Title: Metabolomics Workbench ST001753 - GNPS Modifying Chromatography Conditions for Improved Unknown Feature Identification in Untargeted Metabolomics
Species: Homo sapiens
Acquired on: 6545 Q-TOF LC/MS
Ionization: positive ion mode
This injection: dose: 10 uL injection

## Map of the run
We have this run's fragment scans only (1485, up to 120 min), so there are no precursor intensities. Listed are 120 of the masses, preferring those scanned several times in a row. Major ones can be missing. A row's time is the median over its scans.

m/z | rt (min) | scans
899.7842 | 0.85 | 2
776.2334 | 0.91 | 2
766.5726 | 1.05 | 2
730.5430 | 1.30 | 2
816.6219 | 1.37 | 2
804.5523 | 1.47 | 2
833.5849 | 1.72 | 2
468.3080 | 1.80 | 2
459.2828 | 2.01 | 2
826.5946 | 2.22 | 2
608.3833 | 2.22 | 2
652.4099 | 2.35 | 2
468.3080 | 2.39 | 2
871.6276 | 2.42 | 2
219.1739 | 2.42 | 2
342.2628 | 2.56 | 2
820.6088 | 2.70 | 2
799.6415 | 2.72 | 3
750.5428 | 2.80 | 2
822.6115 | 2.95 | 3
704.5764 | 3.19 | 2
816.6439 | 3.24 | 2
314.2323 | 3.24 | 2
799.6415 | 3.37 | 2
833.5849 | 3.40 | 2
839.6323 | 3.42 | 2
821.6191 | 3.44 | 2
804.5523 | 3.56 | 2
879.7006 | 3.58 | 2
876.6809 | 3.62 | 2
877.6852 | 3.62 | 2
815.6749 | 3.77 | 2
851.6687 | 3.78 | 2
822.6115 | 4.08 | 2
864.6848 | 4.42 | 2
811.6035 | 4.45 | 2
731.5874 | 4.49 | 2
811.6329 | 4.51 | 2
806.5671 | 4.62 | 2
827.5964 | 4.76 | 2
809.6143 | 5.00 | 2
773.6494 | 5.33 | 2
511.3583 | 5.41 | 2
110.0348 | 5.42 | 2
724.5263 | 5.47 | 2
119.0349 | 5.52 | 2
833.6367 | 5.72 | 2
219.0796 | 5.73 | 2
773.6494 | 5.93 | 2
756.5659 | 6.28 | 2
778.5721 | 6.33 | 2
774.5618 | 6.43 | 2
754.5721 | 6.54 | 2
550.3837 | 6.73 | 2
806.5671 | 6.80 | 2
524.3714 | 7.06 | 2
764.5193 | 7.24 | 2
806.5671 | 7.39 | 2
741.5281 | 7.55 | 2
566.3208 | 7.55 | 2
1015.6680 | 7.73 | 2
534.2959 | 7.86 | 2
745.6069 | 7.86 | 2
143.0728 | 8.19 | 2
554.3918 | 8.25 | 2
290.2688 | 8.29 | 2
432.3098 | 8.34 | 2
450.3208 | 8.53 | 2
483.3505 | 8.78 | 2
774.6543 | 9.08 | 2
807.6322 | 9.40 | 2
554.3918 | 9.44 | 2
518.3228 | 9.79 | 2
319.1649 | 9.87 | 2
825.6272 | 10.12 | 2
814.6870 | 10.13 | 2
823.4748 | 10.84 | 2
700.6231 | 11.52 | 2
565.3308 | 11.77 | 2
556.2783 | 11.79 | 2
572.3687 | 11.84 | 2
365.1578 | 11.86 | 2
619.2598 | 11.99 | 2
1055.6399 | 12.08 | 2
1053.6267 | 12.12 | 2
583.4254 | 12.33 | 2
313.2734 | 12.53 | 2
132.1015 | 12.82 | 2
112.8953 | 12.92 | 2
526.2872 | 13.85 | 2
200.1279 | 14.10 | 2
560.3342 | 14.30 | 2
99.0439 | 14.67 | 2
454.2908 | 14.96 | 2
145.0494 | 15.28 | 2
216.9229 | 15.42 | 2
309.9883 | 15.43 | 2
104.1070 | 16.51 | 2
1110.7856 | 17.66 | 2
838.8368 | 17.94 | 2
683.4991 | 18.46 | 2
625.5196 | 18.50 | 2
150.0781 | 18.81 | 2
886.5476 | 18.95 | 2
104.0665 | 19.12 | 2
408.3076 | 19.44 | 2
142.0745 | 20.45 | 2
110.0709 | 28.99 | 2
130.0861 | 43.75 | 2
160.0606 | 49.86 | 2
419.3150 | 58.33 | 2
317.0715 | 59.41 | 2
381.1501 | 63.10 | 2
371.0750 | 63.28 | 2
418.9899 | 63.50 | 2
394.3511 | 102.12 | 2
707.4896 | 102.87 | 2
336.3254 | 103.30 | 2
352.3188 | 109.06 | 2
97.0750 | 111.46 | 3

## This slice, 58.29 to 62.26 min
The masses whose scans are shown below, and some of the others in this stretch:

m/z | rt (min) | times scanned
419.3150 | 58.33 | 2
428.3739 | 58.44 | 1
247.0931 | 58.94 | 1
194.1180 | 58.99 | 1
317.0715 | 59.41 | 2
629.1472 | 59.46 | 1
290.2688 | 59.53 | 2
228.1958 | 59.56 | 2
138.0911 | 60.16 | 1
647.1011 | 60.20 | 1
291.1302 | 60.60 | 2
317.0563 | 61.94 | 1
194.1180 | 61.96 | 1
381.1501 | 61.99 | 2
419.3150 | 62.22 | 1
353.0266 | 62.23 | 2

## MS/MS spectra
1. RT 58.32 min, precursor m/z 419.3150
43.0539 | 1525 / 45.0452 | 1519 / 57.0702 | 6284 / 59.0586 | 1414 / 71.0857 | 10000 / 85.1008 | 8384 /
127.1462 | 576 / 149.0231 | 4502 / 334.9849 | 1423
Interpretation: [M+H]+, C26H42O4, CC(CCOC(=O)c1ccccc1C(=O)OCCC(C)CC(C)(C)C)CC(C)(C)C, Bis(3,5,5-trimethylhexyl) phthalate [level 2] Regioisomers cannot be ruled out by MS2.
Peak formulas, by exact mass: 43.0539 C3H7+; 57.0702 C4H9+; 71.0857 C5H11+; 85.1008 C6H13+; 149.0231 C8H5O3+

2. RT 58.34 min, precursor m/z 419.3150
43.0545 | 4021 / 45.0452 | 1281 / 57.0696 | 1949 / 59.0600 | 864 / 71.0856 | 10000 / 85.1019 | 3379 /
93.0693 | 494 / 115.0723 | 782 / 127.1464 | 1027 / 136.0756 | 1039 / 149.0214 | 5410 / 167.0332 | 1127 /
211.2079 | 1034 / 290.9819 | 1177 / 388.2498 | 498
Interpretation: [M+H]+ of C26H42O4; a weak lead is Diisononyl phthalate, CC(C)CCCCCCOC(=O)c1ccccc1C(=O)OCCCCCCC(C)C or something close to it. Confidence 0.67. Likely class: Benzene and substituted derivatives.
Peak formulas, by exact mass: 43.0545 C3H7+; 57.0696 C4H9+; 71.0856 C5H11+; 85.1019 C6H13+; 93.0693 C7H9+; 167.0332 C8H7O4+

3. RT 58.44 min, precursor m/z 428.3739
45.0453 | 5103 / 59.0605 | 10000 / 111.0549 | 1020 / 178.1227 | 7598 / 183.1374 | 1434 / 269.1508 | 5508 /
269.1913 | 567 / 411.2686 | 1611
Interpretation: By mass alone: 111.0549 C5H7N2O+, 59.0605 C2H7N2+. No formula scored well. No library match.

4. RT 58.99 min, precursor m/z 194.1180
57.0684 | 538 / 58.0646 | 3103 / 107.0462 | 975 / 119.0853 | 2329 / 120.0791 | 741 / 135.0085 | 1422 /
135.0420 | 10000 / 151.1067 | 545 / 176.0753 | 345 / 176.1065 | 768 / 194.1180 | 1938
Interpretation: Best ion formula, uncertain: C11H16NO2+. This spectrum alone may not be enough to confirm it. Some main peaks are unassigned, so the spectrum may be mixed.

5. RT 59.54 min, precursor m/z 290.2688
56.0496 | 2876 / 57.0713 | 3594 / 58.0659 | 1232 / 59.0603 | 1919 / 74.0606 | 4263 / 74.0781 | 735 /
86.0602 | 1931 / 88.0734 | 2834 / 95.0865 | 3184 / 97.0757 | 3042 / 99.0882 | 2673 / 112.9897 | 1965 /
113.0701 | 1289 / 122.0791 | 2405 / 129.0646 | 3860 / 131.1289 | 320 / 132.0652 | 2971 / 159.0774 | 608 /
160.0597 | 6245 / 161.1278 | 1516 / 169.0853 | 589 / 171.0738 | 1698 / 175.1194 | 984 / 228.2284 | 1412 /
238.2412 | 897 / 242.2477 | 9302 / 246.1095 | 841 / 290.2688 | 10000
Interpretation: Best ion formula, uncertain: C16H36NO3+.

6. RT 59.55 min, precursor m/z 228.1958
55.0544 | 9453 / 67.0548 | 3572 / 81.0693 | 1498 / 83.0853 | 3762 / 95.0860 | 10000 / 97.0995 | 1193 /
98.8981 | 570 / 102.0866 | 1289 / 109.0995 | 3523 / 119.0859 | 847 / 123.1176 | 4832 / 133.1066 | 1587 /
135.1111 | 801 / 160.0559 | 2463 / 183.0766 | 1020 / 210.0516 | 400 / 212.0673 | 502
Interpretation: Ion formula C13H26NO2+; adduct and structure open. Confidence 1.00.
Peak formulas, by exact mass: 55.0544 C4H7+; 67.0548 C5H7+; 81.0693 C6H9+; 83.0853 C6H11+; 95.0860 C7H11+; 119.0859 C9H11+; 123.1176 C9H15+

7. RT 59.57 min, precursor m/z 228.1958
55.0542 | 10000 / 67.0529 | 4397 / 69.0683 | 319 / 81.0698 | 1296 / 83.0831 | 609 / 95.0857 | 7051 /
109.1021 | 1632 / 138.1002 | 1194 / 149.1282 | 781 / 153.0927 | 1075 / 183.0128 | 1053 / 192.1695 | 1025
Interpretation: Best ion formula, uncertain: C13H26NO2+. This spectrum alone may not be enough to confirm it. Confidence 0.83.
Peak formulas, by exact mass: 55.0542 C4H7+; 81.0698 C6H9+; 95.0857 C7H11+

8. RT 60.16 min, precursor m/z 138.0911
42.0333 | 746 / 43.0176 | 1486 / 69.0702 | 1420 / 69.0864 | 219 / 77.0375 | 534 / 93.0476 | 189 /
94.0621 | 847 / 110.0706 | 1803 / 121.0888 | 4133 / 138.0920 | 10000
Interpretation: Ion formula C8H12NO+; adduct and structure open. Confidence 1.00.
Peak formulas, by exact mass: 42.0333 C2H4N+ loss of C6H8O; 43.0176 C2H3O+ loss of C6H9N; 69.0702 C5H9+ loss of C3H3NO; 77.0375 C6H5+ loss of C2H7NO; 121.0888 C8H11N+•; 138.0920 C8H12NO+ (precursor)
Chance of each structure: 1-hydroxy-3,4,5-trimethylpyridin-1-ium, Cc1c[n+](O)cc(C)c1C as [M]+: 0.12; 1-hydroxy-2,4,6-trimethylpyridin-1-ium, Cc1cc(C)[n+](O)c(C)c1 as [M]+: 0.12; 1-hydroxy-2,3,5-trimethylpyridin-1-ium, Cc1cc(C)c(C)[n+](O)c1 as [M]+: 0.04; 2,3,4-trimethyl-1-oxidopyridin-1-ium, Cc1cc[n+]([O-])c(C)c1C as [M+H]+: 0.03; none of these: 0.69

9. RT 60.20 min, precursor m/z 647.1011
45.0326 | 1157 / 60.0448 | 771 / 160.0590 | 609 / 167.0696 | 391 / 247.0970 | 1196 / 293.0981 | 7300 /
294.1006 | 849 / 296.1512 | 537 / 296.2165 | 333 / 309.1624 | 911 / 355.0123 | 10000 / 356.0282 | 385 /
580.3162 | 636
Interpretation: By mass alone: 60.0448 C2H6NO+, 45.0326 C2H5O+. No formula scored well. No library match.

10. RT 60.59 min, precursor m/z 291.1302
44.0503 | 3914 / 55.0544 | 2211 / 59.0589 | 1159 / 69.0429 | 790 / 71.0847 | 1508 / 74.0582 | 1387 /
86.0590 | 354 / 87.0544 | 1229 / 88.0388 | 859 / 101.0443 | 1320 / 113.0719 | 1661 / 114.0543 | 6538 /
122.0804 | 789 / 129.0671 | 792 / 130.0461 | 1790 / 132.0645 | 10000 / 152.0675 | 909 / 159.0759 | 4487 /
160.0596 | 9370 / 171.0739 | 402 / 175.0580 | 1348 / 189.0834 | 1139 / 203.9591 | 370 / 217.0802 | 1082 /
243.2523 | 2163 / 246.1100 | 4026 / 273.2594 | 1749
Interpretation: [M+H]+ of C10H18N4O6; a weak lead is NC(=O)CN(CCN(CC(=O)O)CC(=O)O)CC(N)=O or something close to it. Confidence 0.50. Likely class: Carboxylic acids and derivatives.
Peak formulas, by exact mass: 44.0503 C2H6N+; 55.0544 C4H7+; 71.0847 C5H11+; 87.0544 C3H7N2O+; 88.0388 C3H6NO2+; 114.0543 C5H8NO2+; 122.0804 C4H12NO3+; 132.0645 C5H10NO3+; 159.0759 C6H11N2O3+; 160.0596 C6H10NO4+
Chance of each structure for C10H18N4O6 [M+H]+: NC(=O)CN(CCN(CC(=O)O)CC(=O)O)CC(N)=O: 0.32; NC(=O)CN(CCN(CC(N)=O)CC(=O)O)CC(=O)O: 0.15; NC(=O)CN(CCN(CNC=O)CC(=O)O)COC=O: 0.04; none of these: 0.49

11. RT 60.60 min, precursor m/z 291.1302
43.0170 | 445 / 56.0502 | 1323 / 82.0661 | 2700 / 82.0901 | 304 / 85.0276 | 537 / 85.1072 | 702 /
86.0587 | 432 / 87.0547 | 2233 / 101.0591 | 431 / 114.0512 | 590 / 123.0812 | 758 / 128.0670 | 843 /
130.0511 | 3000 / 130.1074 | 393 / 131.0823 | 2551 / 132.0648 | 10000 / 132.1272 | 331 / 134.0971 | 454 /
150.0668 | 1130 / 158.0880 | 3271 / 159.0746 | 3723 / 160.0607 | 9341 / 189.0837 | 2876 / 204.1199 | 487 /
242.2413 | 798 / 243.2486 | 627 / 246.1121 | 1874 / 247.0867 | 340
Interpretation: Best ion formula, uncertain: C10H19N4O6+. Another ion of the same compound would help confirm this. Confidence 0.56.
Peak formulas, by exact mass: 43.0170 C2H3O+; 56.0502 C3H6N+; 85.0276 C4H5O2+; 87.0547 C3H7N2O+; 101.0591 C5H9O2+; 123.0812 C8H11O+; 131.0823 C5H11N2O2+; 132.0648 C5H10NO3+; 134.0971 C9H12N+; 150.0668 C7H8N3O+; 160.0607 C6H10NO4+

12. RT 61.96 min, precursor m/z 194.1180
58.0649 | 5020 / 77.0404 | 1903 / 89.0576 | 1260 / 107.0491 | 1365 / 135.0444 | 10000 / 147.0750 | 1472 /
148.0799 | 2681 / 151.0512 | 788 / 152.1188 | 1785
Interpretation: Tentatively (4-carboxyphenyl)methyl-trimethylazanium, C[N+](C)(C)Cc1ccc(C(=O)O)cc1 (C11H16NO2, [M]+). Confidence 0.54.
Peak formulas, by exact mass: 58.0649 C3H8N+; 107.0491 C7H7O+ loss of C4H9NO; 135.0444 C8H7O2+ loss of C3H9N
Chance of each structure for C11H16NO2 [M]+: (4-carboxyphenyl)methyl-trimethylazanium, C[N+](C)(C)Cc1ccc(C(=O)O)cc1: 0.54; (3-carboxyphenyl)methyl-trimethylazanium, C[N+](C)(C)Cc1cccc(C(=O)O)c1: 0.06; none of these: 0.40

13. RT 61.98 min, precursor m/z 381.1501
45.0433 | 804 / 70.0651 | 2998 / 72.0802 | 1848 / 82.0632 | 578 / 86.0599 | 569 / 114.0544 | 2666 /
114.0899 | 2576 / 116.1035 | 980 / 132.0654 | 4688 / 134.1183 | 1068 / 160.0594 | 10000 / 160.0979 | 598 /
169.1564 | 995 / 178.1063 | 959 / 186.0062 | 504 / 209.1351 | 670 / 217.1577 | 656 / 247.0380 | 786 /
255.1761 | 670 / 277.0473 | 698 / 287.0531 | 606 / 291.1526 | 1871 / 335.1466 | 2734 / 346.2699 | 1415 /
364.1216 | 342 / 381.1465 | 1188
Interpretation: Tentatively EGTA, O=C(O)CN(CCOCCOCCN(CC(=O)O)CC(=O)O)CC(=O)O (C14H24N2O10, [M+H]+). Another ion of the same compound would help confirm this. Confidence 0.61.
Peak formulas, by exact mass: 70.0651 C4H8N+; 72.0802 C4H10N+; 86.0599 C4H8NO+; 114.0544 C5H8NO2+; 132.0654 C5H10NO3+; 134.1183 C6H16NO2+; 160.0594 C6H10NO4+; 178.1063 C7H16NO4+; 381.1465 C14H25N2O10+ (precursor)

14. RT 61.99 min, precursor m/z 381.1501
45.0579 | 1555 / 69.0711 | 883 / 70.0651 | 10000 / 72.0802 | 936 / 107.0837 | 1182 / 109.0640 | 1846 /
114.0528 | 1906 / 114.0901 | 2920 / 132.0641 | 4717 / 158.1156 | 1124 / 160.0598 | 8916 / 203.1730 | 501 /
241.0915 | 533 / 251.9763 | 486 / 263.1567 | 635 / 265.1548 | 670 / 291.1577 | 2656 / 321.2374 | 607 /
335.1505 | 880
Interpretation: Tentatively EGTA, O=C(O)CN(CCOCCOCCN(CC(=O)O)CC(=O)O)CC(=O)O (C14H24N2O10, [M+H]+). Another ion of the same compound would help confirm this. Confidence 0.54.
Peak formulas, by exact mass: 70.0651 C4H8N+; 72.0802 C4H10N+; 109.0640 C7H9O+; 160.0598 C6H10NO4+; 241.0915 C8H17O8+

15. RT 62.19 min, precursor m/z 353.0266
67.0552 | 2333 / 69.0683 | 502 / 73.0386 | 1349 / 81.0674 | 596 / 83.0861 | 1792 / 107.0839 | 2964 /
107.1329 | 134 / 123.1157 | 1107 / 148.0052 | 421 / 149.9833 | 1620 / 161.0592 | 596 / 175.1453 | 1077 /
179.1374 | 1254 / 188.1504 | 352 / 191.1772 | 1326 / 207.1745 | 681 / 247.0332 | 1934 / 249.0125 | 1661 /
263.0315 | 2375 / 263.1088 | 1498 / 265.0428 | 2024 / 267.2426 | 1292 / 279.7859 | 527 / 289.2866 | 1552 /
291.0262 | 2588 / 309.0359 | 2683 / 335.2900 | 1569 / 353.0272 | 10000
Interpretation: Losses from the precursor: CO2 to 309.0359. By mass alone: 83.0861 C6H11+. No formula scored well. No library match.

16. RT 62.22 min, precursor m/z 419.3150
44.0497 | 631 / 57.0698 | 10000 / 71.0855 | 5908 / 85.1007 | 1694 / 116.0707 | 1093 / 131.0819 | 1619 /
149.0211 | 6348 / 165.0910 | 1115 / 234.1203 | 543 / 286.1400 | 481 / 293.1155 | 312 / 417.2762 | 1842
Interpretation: [M+H]+ of C26H42O4; a weak lead is Diisononyl phthalate, CC(C)CCCCCCOC(=O)c1ccccc1C(=O)OCCCCCCC(C)C or something close to it. Confidence 0.59. Likely class: Benzene and substituted derivatives. This scan alone may not settle the call.
Peak formulas, by exact mass: 57.0698 C4H9+; 71.0855 C5H11+; 85.1007 C6H13+; 165.0910 C10H13O2+

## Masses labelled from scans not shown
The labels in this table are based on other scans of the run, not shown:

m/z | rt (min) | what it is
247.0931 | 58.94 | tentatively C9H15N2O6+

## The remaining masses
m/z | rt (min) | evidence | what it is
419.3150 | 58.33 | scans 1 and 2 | putatively Bis(3,5,5-trimethylhexyl) phthalate or an isomer, C26H42O4 [M+H]+, usually a lab contaminant
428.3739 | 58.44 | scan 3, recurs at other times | unassigned (perhaps background, or a peak's tail)
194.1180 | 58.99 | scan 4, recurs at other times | tentatively C11H16NO2+ (the spectrum may be mixed) (perhaps background, or a peak's tail)
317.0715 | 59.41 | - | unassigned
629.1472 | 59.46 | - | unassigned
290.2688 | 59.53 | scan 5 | tentatively C16H36NO3+
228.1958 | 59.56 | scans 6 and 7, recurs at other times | C13H26NO2+ (perhaps background, or a peak's tail)
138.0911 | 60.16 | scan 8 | C8H12NO+
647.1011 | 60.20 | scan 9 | unassigned
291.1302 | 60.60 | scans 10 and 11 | tentatively NC(=O)CN(CCN(CC(=O)O)CC(=O)O)CC(N)=O or an isomer, C10H18N4O6 [M+H]+
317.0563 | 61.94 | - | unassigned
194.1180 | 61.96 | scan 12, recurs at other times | tentatively (4-carboxyphenyl)methyl-trimethylazanium, C11H16NO2 [M]+, usually a lab contaminant (perhaps background, or a peak's tail)
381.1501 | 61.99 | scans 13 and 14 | tentatively EGTA, C14H24N2O10 [M+H]+, usually a lab contaminant
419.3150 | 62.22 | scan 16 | tentatively Diisononyl phthalate or an isomer, C26H42O4 [M+H]+, usually a lab contaminant
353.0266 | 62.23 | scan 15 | unassigned